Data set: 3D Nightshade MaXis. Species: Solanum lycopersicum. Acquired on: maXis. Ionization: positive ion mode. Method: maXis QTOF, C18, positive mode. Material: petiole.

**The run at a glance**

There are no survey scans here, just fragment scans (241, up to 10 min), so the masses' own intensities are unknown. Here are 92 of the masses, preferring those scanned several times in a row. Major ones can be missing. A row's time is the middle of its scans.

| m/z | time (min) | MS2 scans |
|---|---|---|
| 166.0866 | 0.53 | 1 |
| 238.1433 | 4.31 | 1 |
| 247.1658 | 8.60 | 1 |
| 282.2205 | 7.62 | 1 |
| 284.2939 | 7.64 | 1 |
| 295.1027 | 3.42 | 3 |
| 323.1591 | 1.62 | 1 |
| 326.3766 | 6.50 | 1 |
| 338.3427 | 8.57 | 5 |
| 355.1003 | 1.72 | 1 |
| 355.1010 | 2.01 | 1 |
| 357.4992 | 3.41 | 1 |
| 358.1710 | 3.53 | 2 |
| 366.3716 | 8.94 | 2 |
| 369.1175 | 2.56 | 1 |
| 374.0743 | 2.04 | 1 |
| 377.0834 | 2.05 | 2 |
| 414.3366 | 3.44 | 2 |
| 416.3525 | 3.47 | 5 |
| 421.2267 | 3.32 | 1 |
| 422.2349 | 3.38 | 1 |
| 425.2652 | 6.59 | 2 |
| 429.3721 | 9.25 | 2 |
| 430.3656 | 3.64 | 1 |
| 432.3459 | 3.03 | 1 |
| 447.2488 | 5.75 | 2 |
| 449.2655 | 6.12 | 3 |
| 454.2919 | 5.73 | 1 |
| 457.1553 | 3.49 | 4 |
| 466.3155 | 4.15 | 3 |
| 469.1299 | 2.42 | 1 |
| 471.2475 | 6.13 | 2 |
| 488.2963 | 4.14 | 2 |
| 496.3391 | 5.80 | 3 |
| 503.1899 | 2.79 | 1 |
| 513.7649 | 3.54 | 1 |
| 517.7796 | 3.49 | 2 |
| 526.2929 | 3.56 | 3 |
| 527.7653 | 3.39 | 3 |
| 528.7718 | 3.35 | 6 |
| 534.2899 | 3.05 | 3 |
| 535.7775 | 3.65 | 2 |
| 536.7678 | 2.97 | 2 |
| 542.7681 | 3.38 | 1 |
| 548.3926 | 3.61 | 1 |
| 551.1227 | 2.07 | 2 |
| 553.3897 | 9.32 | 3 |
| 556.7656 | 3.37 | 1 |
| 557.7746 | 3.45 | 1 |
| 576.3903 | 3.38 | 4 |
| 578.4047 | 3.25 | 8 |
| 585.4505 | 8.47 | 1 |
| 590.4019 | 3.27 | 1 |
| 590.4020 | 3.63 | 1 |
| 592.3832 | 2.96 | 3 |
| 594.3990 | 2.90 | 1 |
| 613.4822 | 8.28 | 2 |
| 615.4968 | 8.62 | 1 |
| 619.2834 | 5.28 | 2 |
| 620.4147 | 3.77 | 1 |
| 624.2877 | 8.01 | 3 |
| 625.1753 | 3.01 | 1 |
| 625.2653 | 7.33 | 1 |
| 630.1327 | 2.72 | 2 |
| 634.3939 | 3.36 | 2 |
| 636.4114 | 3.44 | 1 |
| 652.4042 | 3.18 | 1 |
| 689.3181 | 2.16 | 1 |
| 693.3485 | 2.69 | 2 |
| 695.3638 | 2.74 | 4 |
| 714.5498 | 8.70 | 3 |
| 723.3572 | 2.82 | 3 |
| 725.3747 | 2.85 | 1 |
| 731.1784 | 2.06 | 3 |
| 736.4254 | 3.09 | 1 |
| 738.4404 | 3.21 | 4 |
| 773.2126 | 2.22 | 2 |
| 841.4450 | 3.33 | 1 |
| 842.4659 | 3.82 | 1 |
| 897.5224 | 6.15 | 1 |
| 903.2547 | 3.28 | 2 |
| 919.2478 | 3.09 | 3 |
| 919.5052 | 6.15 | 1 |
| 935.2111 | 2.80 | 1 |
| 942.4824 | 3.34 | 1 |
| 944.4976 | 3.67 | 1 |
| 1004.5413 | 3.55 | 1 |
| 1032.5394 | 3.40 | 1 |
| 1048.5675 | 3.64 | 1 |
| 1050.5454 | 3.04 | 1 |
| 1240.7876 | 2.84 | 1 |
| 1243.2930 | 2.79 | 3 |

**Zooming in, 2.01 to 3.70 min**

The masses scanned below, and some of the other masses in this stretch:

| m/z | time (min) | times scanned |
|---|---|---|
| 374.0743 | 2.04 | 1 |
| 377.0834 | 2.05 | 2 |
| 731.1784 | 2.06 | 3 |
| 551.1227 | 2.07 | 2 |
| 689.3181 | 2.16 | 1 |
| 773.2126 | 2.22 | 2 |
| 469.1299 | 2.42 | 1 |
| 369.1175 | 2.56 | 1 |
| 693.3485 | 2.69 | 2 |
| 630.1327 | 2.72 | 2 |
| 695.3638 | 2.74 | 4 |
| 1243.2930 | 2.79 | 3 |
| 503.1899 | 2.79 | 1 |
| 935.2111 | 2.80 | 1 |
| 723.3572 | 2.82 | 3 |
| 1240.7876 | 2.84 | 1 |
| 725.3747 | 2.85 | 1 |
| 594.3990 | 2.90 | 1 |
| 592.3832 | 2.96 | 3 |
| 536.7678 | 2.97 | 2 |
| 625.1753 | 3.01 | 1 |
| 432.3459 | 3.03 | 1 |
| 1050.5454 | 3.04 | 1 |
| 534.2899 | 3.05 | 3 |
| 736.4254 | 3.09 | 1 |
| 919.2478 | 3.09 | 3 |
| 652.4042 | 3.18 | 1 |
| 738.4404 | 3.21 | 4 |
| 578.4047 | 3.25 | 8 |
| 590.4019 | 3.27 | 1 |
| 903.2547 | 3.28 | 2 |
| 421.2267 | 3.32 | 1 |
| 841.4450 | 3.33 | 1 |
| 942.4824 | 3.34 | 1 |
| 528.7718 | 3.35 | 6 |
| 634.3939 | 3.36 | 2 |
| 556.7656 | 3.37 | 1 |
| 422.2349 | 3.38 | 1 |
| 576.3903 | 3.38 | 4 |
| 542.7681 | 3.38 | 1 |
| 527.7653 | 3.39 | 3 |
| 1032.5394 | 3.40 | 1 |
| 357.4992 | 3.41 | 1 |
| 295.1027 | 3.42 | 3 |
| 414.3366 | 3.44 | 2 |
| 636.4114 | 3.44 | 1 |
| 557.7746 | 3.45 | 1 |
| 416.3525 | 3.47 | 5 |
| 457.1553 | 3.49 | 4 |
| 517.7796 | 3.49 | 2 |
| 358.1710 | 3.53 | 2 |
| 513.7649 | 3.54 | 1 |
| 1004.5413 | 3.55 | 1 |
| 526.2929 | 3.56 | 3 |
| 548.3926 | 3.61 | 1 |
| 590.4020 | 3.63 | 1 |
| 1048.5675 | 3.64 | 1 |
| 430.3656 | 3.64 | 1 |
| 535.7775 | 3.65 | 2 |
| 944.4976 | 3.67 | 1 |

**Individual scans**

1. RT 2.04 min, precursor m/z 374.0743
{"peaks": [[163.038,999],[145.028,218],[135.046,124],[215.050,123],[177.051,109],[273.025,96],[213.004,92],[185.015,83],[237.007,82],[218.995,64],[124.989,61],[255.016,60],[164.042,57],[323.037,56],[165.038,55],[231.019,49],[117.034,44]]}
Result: Candidate ion formulas, none certain: C13H17N3O8P+, score 0.44.

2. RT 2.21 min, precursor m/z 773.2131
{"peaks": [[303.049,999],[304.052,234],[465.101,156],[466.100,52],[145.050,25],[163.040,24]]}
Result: Tentatively CC1OC(OCC2OC(Oc3cc(O)c4c(=O)c(OC5OC(CO)C(O)C(O)C5O)c(-c5ccc(O)c(O)c5)oc4c3)C(O)C(O)C2O)C(O)C(O)C1O or a related isomer (C33H40O21, [M+H]+).
Peak formulas, by exact mass:
- 465.101: C21H21O12+
- 303.049: C15H11O7+

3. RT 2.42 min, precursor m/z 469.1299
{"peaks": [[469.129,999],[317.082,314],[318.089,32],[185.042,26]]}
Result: Ion formula C19H26NaO12+; adduct and structure open. A better scan would help confirm this.

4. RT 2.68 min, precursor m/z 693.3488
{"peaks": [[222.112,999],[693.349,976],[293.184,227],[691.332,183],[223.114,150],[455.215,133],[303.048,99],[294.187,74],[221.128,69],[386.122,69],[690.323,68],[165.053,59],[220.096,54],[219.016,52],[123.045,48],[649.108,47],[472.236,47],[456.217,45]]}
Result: [M+H]+ of C37H48N4O9, probably O=C(C=Cc1ccc(O)c(O)c1)NCCCN(CCCCNCCCNC(=O)CCc1ccc(O)c(O)c1)C(=O)CCc1ccc(O)c(O)c1.
Ranked candidates for C37H48N4O9 [M+H]+:
- O=C(C=Cc1ccc(O)c(O)c1)NCCCN(CCCCNCCCNC(=O)CCc1ccc(O)c(O)c1)C(=O)CCc1ccc(O)c(O)c1 (72%)
- none of these (28%)
Peak formulas, by exact mass:
- 693.349: C37H49N4O9+ precursor
- 222.112: C12H16NO3+
- 221.128: C12H17N2O2+
- 123.045: C7H7O2+

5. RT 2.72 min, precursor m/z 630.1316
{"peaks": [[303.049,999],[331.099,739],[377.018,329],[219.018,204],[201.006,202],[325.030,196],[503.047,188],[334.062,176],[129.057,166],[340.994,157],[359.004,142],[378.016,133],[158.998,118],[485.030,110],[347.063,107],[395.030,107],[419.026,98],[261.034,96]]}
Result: Candidate ion formulas, none certain: C25H28NO18+, score 0.32.

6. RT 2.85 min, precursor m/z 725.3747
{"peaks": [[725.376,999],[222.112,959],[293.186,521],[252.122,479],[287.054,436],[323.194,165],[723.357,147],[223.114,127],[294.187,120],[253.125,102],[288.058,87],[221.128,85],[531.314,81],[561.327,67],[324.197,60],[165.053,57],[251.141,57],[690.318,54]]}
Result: Ion formula probably C38H53N4O10+.
Peak formulas, by exact mass:
- 725.376: C38H53N4O10+ precursor
- 293.186: C16H25N2O3+
- 252.122: C13H18NO4+
- 251.141: C13H19N2O3+
- 222.112: C12H16NO3+
- 221.128: C12H17N2O2+

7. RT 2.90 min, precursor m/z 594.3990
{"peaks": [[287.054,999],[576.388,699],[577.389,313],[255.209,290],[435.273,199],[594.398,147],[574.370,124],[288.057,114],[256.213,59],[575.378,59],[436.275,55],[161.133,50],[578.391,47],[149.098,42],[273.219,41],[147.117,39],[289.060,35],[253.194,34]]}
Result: Ion formula probably C33H56NO8+.
Peak formulas, by exact mass:
- 594.398: C33H56NO8+ precursor
- 576.388: C33H54NO7+ (loss of H2O)
- 435.273: C25H39O6+ (loss of C8H17NO2)
- 287.054: C15H11O6+
- 255.209: C19H27+
- 161.133: C12H17+

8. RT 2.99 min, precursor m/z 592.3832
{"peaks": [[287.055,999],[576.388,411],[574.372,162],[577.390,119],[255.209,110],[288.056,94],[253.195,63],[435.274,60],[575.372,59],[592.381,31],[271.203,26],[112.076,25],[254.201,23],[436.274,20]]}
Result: Ion formula probably C33H54NO8+.
Peak formulas, by exact mass:
- 592.381: C33H54NO8+ precursor
- 574.372: C33H52NO7+ (loss of H2O)
- 435.274: C25H39O6+ (loss of C8H15NO2)
- 287.055: C15H11O6+
- 255.209: C19H27+
- 253.195: C19H25+

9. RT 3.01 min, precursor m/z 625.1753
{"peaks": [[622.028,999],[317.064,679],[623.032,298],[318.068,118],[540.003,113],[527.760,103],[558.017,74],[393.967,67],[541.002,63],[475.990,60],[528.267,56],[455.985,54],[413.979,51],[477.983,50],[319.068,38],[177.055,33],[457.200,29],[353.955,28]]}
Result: Ion formula C28H33O16+; adduct and structure open. Much of the strong signal is not assigned to this ion.

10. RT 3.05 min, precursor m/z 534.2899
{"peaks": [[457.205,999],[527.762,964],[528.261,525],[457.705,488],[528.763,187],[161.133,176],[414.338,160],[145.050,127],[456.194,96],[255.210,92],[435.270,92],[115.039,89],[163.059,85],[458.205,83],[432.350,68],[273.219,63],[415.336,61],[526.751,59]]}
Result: Fragments with one fitting formula: 161.133 C12H17+, 115.039 C5H7O3+.

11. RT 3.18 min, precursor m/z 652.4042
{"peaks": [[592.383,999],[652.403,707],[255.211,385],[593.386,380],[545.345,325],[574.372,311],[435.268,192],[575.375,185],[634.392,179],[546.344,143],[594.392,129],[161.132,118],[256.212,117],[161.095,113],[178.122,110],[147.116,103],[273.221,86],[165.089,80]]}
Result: Ion C35H58NO10+, likely [M+H]+ of C35H57NO10; structure open.
Ranked candidates for C35H57NO10 [M+H]+:
- CC(=O)OC1CC(CO)CNC12OC1CC3C4CCC5CC(OC6OC(CO)C(O)C(O)C6O)CCC5(C)C4CCC3(C)C1C2C (in silico) (21%)
- none of these (79%)
Peak formulas, by exact mass:
- 652.403: C35H58NO10+ precursor
- 634.392: C35H56NO9+ (loss of H2O)
- 592.383: C33H54NO8+ (loss of C2H4O2)
- 546.344: C31H48NO7+ (loss of C4H10O3)
- 545.345: C32H49O7+ (loss of C3H9NO3)
- 273.221: C19H29O+
- 255.211: C19H27+
- 178.122: C11H16NO+
- 161.132: C12H17+
- 147.116: C11H15+

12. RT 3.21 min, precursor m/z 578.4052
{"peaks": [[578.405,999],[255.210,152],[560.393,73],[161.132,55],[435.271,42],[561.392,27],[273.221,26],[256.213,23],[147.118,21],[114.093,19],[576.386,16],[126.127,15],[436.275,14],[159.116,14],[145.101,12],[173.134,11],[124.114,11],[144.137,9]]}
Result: Likely CC1CCC2(NC1)OC1CC3C4CCC5CC(OC6OC(CO)C(O)C(O)C6O)CCC5(C)C4CCC3(C)C1C2C or a close isomer (C33H55NO7, [M+H]+).
Peak formulas, by exact mass:
- 578.405: C33H56NO7+ precursor
- 560.393: C33H54NO6+ (loss of H2O)
- 435.271: C25H39O6+ (loss of C8H17NO)
- 273.221: C19H29O+
- 255.210: C19H27+
- 173.134: C13H17+
- 161.132: C12H17+
- 147.118: C11H15+
- 145.101: C11H13+
- 144.137: C8H18NO+
- 126.127: C8H16N+
- 114.093: C6H12NO+

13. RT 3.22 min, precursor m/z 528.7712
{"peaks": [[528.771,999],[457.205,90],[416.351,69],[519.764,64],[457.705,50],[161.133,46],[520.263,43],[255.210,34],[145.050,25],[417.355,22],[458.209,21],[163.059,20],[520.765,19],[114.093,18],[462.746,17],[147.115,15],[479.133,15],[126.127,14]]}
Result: Fragments with one fitting formula: 161.133 C12H17+, 126.127 C8H16N+.

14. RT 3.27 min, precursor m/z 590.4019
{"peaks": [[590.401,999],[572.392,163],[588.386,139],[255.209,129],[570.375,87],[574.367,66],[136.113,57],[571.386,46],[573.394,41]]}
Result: Losses from the precursor: H2O to 572.392. Fragments with one fitting formula: 136.113 C9H14N+. Candidate ion formulas, none certain: C41H52NO2+, score 0.44; C29H56N3O9+, score 0.11.

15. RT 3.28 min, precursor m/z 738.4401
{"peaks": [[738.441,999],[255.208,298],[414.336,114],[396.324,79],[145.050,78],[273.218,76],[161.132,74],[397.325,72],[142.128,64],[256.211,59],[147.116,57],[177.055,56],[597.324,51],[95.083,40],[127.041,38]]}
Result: Ion C39H64NO12+, likely [M+H]+ of C39H63NO12; structure open.

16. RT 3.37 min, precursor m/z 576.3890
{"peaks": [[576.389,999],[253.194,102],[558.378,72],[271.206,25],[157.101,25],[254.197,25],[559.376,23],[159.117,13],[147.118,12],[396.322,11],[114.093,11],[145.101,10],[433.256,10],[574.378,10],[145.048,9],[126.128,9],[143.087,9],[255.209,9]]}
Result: Tentatively 3beta-{O-glucopyranosyloxy}-22alphaN-spirosol-5-ene, CC1CCC2(NC1)OC1CC3C4CC=C5CC(OC6OC(CO)C(O)C(O)C6O)CCC5(C)C4CCC3(C)C1C2C or a related isomer (C33H53NO7, [M+H]+).
Peak formulas, by exact mass:
- 576.389: C33H54NO7+ precursor
- 558.378: C33H52NO6+ (loss of H2O)
- 433.256: C25H37O6+ (loss of C8H17NO)
- 271.206: C19H27O+
- 255.209: C19H27+
- 253.194: C19H25+
- 159.117: C12H15+
- 157.101: C12H13+
- 145.101: C11H13+
- 143.087: C11H11+
- 126.128: C8H16N+
- 114.093: C6H12NO+

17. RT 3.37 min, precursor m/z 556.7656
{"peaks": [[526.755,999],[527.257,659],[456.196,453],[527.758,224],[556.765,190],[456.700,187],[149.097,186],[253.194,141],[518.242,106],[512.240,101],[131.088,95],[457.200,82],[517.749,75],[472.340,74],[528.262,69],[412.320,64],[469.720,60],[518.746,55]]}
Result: Losses from the precursor: CH2O to 526.755.

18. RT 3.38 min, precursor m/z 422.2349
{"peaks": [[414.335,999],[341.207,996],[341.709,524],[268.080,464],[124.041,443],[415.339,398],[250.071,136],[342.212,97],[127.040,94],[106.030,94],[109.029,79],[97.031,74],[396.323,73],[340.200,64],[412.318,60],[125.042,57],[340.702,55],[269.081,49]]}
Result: Fragments with one fitting formula: 124.041 C6H6NO2+, 109.029 C6H5O2+.

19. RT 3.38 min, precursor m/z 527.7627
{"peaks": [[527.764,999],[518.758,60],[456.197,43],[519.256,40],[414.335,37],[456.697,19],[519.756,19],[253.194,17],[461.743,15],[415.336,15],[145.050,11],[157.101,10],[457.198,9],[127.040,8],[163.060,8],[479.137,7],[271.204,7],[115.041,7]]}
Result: Fragments with one fitting formula: 157.101 C12H13+.

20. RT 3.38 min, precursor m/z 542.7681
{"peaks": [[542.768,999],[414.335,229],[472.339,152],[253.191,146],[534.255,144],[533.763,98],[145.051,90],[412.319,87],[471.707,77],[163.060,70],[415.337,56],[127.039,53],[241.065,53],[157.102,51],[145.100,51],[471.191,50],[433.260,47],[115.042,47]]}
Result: Fragments with one fitting formula: 157.102 C12H13+.

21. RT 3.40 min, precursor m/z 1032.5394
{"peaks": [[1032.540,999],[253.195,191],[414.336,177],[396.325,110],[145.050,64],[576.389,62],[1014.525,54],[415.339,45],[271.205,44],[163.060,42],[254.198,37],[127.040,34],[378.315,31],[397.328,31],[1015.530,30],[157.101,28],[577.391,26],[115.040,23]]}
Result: Likely Dehydrotomatine, CC1CCC2(NC1)OC1CC3C4CC=C5CC(OC6OC(CO)C(OC7OC(CO)C(O)C(OC8OCC(O)C(O)C8O)C7OC7OC(CO)C(O)C(O)C7O)C(O)C6O)CCC5(C)C4CCC3(C)C1C2C or a close isomer (C50H81NO21, [M+H]+). Likely class: Steroids and steroid derivatives.
Ranked candidates for C50H81NO21 [M+H]+:
- Dehydrotomatine, CC1CCC2(NC1)OC1CC3C4CC=C5CC(OC6OC(CO)C(OC7OC(CO)C(O)C(OC8OCC(O)C(O)C8O)C7OC7OC(CO)C(O)C(O)C7O)C(O)C6O)CCC5(C)C4CCC3(C)C1C2C (44%)
- none of these (56%)
Peak formulas, by exact mass:
- 1032.540: C50H82NO21+ precursor
- 1014.525: C50H80NO20+ (loss of H2O)
- 576.389: C33H54NO7+
- 414.336: C27H44NO2+
- 396.325: C27H42NO+
- 378.315: C27H40N+
- 271.205: C19H27O+
- 253.195: C19H25+
- 163.060: C6H11O5+
- 157.101: C12H13+
- 145.050: C6H9O4+
- 127.040: C6H7O3+
- 115.040: C5H7O3+

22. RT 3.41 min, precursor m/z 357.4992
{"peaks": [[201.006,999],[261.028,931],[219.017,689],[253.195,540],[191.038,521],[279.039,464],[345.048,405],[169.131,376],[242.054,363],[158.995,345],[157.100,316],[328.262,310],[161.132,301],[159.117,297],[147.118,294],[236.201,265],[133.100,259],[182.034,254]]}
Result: Fragments with one fitting formula: 147.118 C11H15+.

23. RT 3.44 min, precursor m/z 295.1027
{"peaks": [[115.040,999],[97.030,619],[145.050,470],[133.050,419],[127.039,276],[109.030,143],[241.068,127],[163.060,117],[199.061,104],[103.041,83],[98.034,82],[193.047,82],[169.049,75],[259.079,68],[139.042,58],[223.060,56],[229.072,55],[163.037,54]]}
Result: Ion C11H19O9+, likely [M+H]+ of C11H18O9; structure open.
Ranked candidates for C11H20O10 [M+H-H2O]+:
- Vicianose, OC1COC(OCC2OC(O)C(O)C(O)C2O)C(O)C1O (12%)
- none of these (88%)
Peak formulas, by exact mass:
- 229.072: C10H13O6+
- 223.060: C11H11O5+
- 199.061: C9H11O5+
- 169.049: C8H9O4+
- 163.060: C6H11O5+ (loss of C5H8O4)
- 145.050: C6H9O4+ (loss of C5H10O5)
- 133.050: C5H9O4+ (loss of C6H10O5)
- 127.039: C6H7O3+ (loss of C5H12O6)
- 115.040: C5H7O3+ (loss of C6H12O6)
- 109.030: C6H5O2+

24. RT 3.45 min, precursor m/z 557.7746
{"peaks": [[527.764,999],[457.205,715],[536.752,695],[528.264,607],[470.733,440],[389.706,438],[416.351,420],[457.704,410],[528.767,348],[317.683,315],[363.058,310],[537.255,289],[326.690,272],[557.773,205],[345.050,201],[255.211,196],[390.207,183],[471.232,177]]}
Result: Losses from the precursor: CH2O to 527.764.

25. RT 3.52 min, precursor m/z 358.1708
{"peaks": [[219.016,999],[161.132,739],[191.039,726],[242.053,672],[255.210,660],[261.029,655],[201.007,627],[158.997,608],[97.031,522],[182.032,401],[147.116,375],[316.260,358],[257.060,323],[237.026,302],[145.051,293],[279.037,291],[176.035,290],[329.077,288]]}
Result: No annotation.

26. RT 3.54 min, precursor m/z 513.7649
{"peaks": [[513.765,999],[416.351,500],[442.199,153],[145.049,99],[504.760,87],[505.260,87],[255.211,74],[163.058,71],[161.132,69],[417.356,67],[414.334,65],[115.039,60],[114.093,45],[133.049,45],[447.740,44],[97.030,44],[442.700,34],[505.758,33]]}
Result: Fragments with one fitting formula: 161.132 C12H17+, 115.039 C5H7O3+.

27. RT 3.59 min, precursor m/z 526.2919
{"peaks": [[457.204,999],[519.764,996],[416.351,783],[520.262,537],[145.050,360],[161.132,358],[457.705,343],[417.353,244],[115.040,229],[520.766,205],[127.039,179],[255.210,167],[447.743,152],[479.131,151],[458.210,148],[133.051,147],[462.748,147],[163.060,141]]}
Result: Fragments with one fitting formula: 161.132 C12H17+.

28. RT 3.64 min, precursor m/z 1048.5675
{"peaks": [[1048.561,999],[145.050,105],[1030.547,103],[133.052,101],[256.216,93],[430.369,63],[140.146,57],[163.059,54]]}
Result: Ion formula probably C51H86NO21+.
Ranked candidates:
- Commersonine, CC1CCC2C(C)C3C(CC4C5CCC6CC(OC7OC(CO)C(OC8OC(CO)C(O)C(OC9OC(CO)C(O)C(O)C9O)C8OC8OC(CO)C(O)C(O)C8O)C(O)C7O)CCC6(C)C5CCC43C)N2C1 as [M+H]+ (22%)
- Musennin, CC1(C)CCC2(C(=O)O)C(O)CC3(C)C(=CCC4C5(C)CCC(OC6OCC(O)C(O)C6OC6OCC(O)C(O)C6OC6OCC(O)C(OC7OC(CO)C(O)C(O)C7O)C6O)C(C)(C)C5CCC43C)C2C1 as [M+NH4]+ (17%)
- CC1CCC2(OC3CC4C5CCC6CC(OC7OC(CO)C(OC8OC(CO)C(O)C(O)C8OC8OCC(O)C(O)C8OC8OC(CO)C(O)C(O)C8O)C(O)C7O)CCC6(C)C5CCC4(C)C3C2C)N(C)C1 as [M+H]+ (in silico) (4%)
- CC(O)COC(=O)C1(C)C(O)CCC2(C)C1CCC1(C)C2CC=C2C3CC(C)(C)CCC3(C(=O)OC3OC(COC4OC(CO)C(O)C(O)C4O)C(O)C(OC4OC(CO)C(O)C(O)C4O)C3O)CCC21C as [M+NH4]+ (3%)
- none of these (54%)
Peak formulas, by exact mass:
- 1048.561: C51H86NO21+ precursor
- 430.369: C28H48NO2+
- 163.059: C6H11O5+
- 145.050: C6H9O4+

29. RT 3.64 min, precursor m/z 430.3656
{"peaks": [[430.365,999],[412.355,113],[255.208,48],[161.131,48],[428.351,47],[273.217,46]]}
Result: Ion formula C28H48NO2+; adduct and structure open. A better scan would help confirm this.

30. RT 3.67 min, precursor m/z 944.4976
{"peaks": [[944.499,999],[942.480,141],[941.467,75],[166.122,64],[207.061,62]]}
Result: Ion formula probably C48H75NNaO16+.

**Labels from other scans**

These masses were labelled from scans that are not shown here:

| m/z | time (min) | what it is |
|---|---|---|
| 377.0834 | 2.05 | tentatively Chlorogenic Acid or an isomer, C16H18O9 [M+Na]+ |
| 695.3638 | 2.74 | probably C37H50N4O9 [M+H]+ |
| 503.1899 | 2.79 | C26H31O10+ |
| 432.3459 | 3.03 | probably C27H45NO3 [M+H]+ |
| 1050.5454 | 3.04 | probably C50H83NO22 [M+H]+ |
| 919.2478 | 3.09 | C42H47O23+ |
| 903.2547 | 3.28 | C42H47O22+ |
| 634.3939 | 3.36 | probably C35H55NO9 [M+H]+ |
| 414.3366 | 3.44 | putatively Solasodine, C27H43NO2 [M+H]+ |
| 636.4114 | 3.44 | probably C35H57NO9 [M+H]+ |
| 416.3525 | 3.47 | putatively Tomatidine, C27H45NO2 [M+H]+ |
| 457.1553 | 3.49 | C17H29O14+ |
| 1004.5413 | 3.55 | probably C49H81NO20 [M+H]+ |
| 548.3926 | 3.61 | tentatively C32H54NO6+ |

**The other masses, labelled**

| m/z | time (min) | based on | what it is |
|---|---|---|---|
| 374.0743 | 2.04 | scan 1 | not assigned |
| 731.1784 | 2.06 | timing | probably [2M+Na]+ of the molecule that gives 377.0834 (tentatively Chlorogenic Acid or an isomer) |
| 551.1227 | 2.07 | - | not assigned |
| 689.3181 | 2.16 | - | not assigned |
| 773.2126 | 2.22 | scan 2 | tentatively CC1OC(OCC2OC(Oc3cc(O)c4c(=O)c(OC5OC(CO)C(O)C(O)C5O)c(-c5ccc(O)c(O)c5)oc4c3)C(O)C(O)C2O)C(O)C(O)C1O or an isomer, C33H40O21 [M+H]+ |
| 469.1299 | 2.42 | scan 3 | probably C19H26NaO12+ |
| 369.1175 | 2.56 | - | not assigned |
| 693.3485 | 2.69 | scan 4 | likely O=C(C=Cc1ccc(O)c(O)c1)NCCCN(CCCCNCCCNC(=O)CCc1ccc(O)c(O)c1)C(=O)CCc1ccc(O)c(O)c1, C37H48N4O9 [M+H]+ |
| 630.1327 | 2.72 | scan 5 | not assigned |
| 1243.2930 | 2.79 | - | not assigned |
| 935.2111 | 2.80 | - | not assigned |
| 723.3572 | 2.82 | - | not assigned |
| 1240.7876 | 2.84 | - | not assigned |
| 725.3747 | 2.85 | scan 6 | tentatively C38H53N4O10+ |
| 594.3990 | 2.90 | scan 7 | tentatively C33H56NO8+ |
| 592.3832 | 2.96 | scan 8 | tentatively C33H54NO8+ |
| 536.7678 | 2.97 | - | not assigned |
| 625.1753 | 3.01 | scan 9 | probably C28H33O16+ (the spectrum may be mixed) |
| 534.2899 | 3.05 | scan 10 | not assigned |
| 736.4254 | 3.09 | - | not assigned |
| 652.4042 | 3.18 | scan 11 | probably C35H57NO10 [M+H]+ |
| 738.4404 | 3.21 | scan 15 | probably C39H63NO12 [M+H]+ |
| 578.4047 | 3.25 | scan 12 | likely CC1CCC2(NC1)OC1CC3C4CCC5CC(OC6OC(CO)C(O)C(O)C6O)CCC5(C)C4CCC3(C)C1C2C or an isomer, C33H55NO7 [M+H]+ |
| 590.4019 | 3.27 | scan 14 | not assigned |
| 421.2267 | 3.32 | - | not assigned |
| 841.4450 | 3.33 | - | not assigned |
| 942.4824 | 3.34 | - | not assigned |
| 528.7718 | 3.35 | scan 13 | not assigned |
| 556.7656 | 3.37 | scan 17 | not assigned |
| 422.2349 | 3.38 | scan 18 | not assigned |
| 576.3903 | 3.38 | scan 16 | tentatively 3beta-{O-glucopyranosyloxy}-22alphaN-spirosol-5-ene or an isomer, C33H53NO7 [M+H]+ |
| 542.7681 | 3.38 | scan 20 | not assigned |
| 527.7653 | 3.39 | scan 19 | not assigned |
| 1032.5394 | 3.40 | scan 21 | likely Dehydrotomatine or an isomer, C50H81NO21 [M+H]+ |
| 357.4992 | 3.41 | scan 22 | not assigned |
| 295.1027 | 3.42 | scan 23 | probably C11H18O9 [M+H]+ |
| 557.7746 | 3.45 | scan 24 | not assigned |
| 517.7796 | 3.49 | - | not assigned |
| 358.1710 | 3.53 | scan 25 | not assigned |
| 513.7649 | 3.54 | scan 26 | not assigned |
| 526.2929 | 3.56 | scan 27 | not assigned |
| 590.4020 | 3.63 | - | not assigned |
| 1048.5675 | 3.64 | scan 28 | tentatively C51H86NO21+ |
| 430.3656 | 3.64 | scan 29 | probably C28H48NO2+ |
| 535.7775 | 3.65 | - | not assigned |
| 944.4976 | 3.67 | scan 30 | tentatively C48H75NNaO16+ |

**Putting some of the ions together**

- At 2.05 min, 2 masses probably come from one molecule, tentatively Chlorogenic Acid or an isomer (C16H18O9): 377.0834 [M+Na]+ and 731.1784 [2M+Na]+.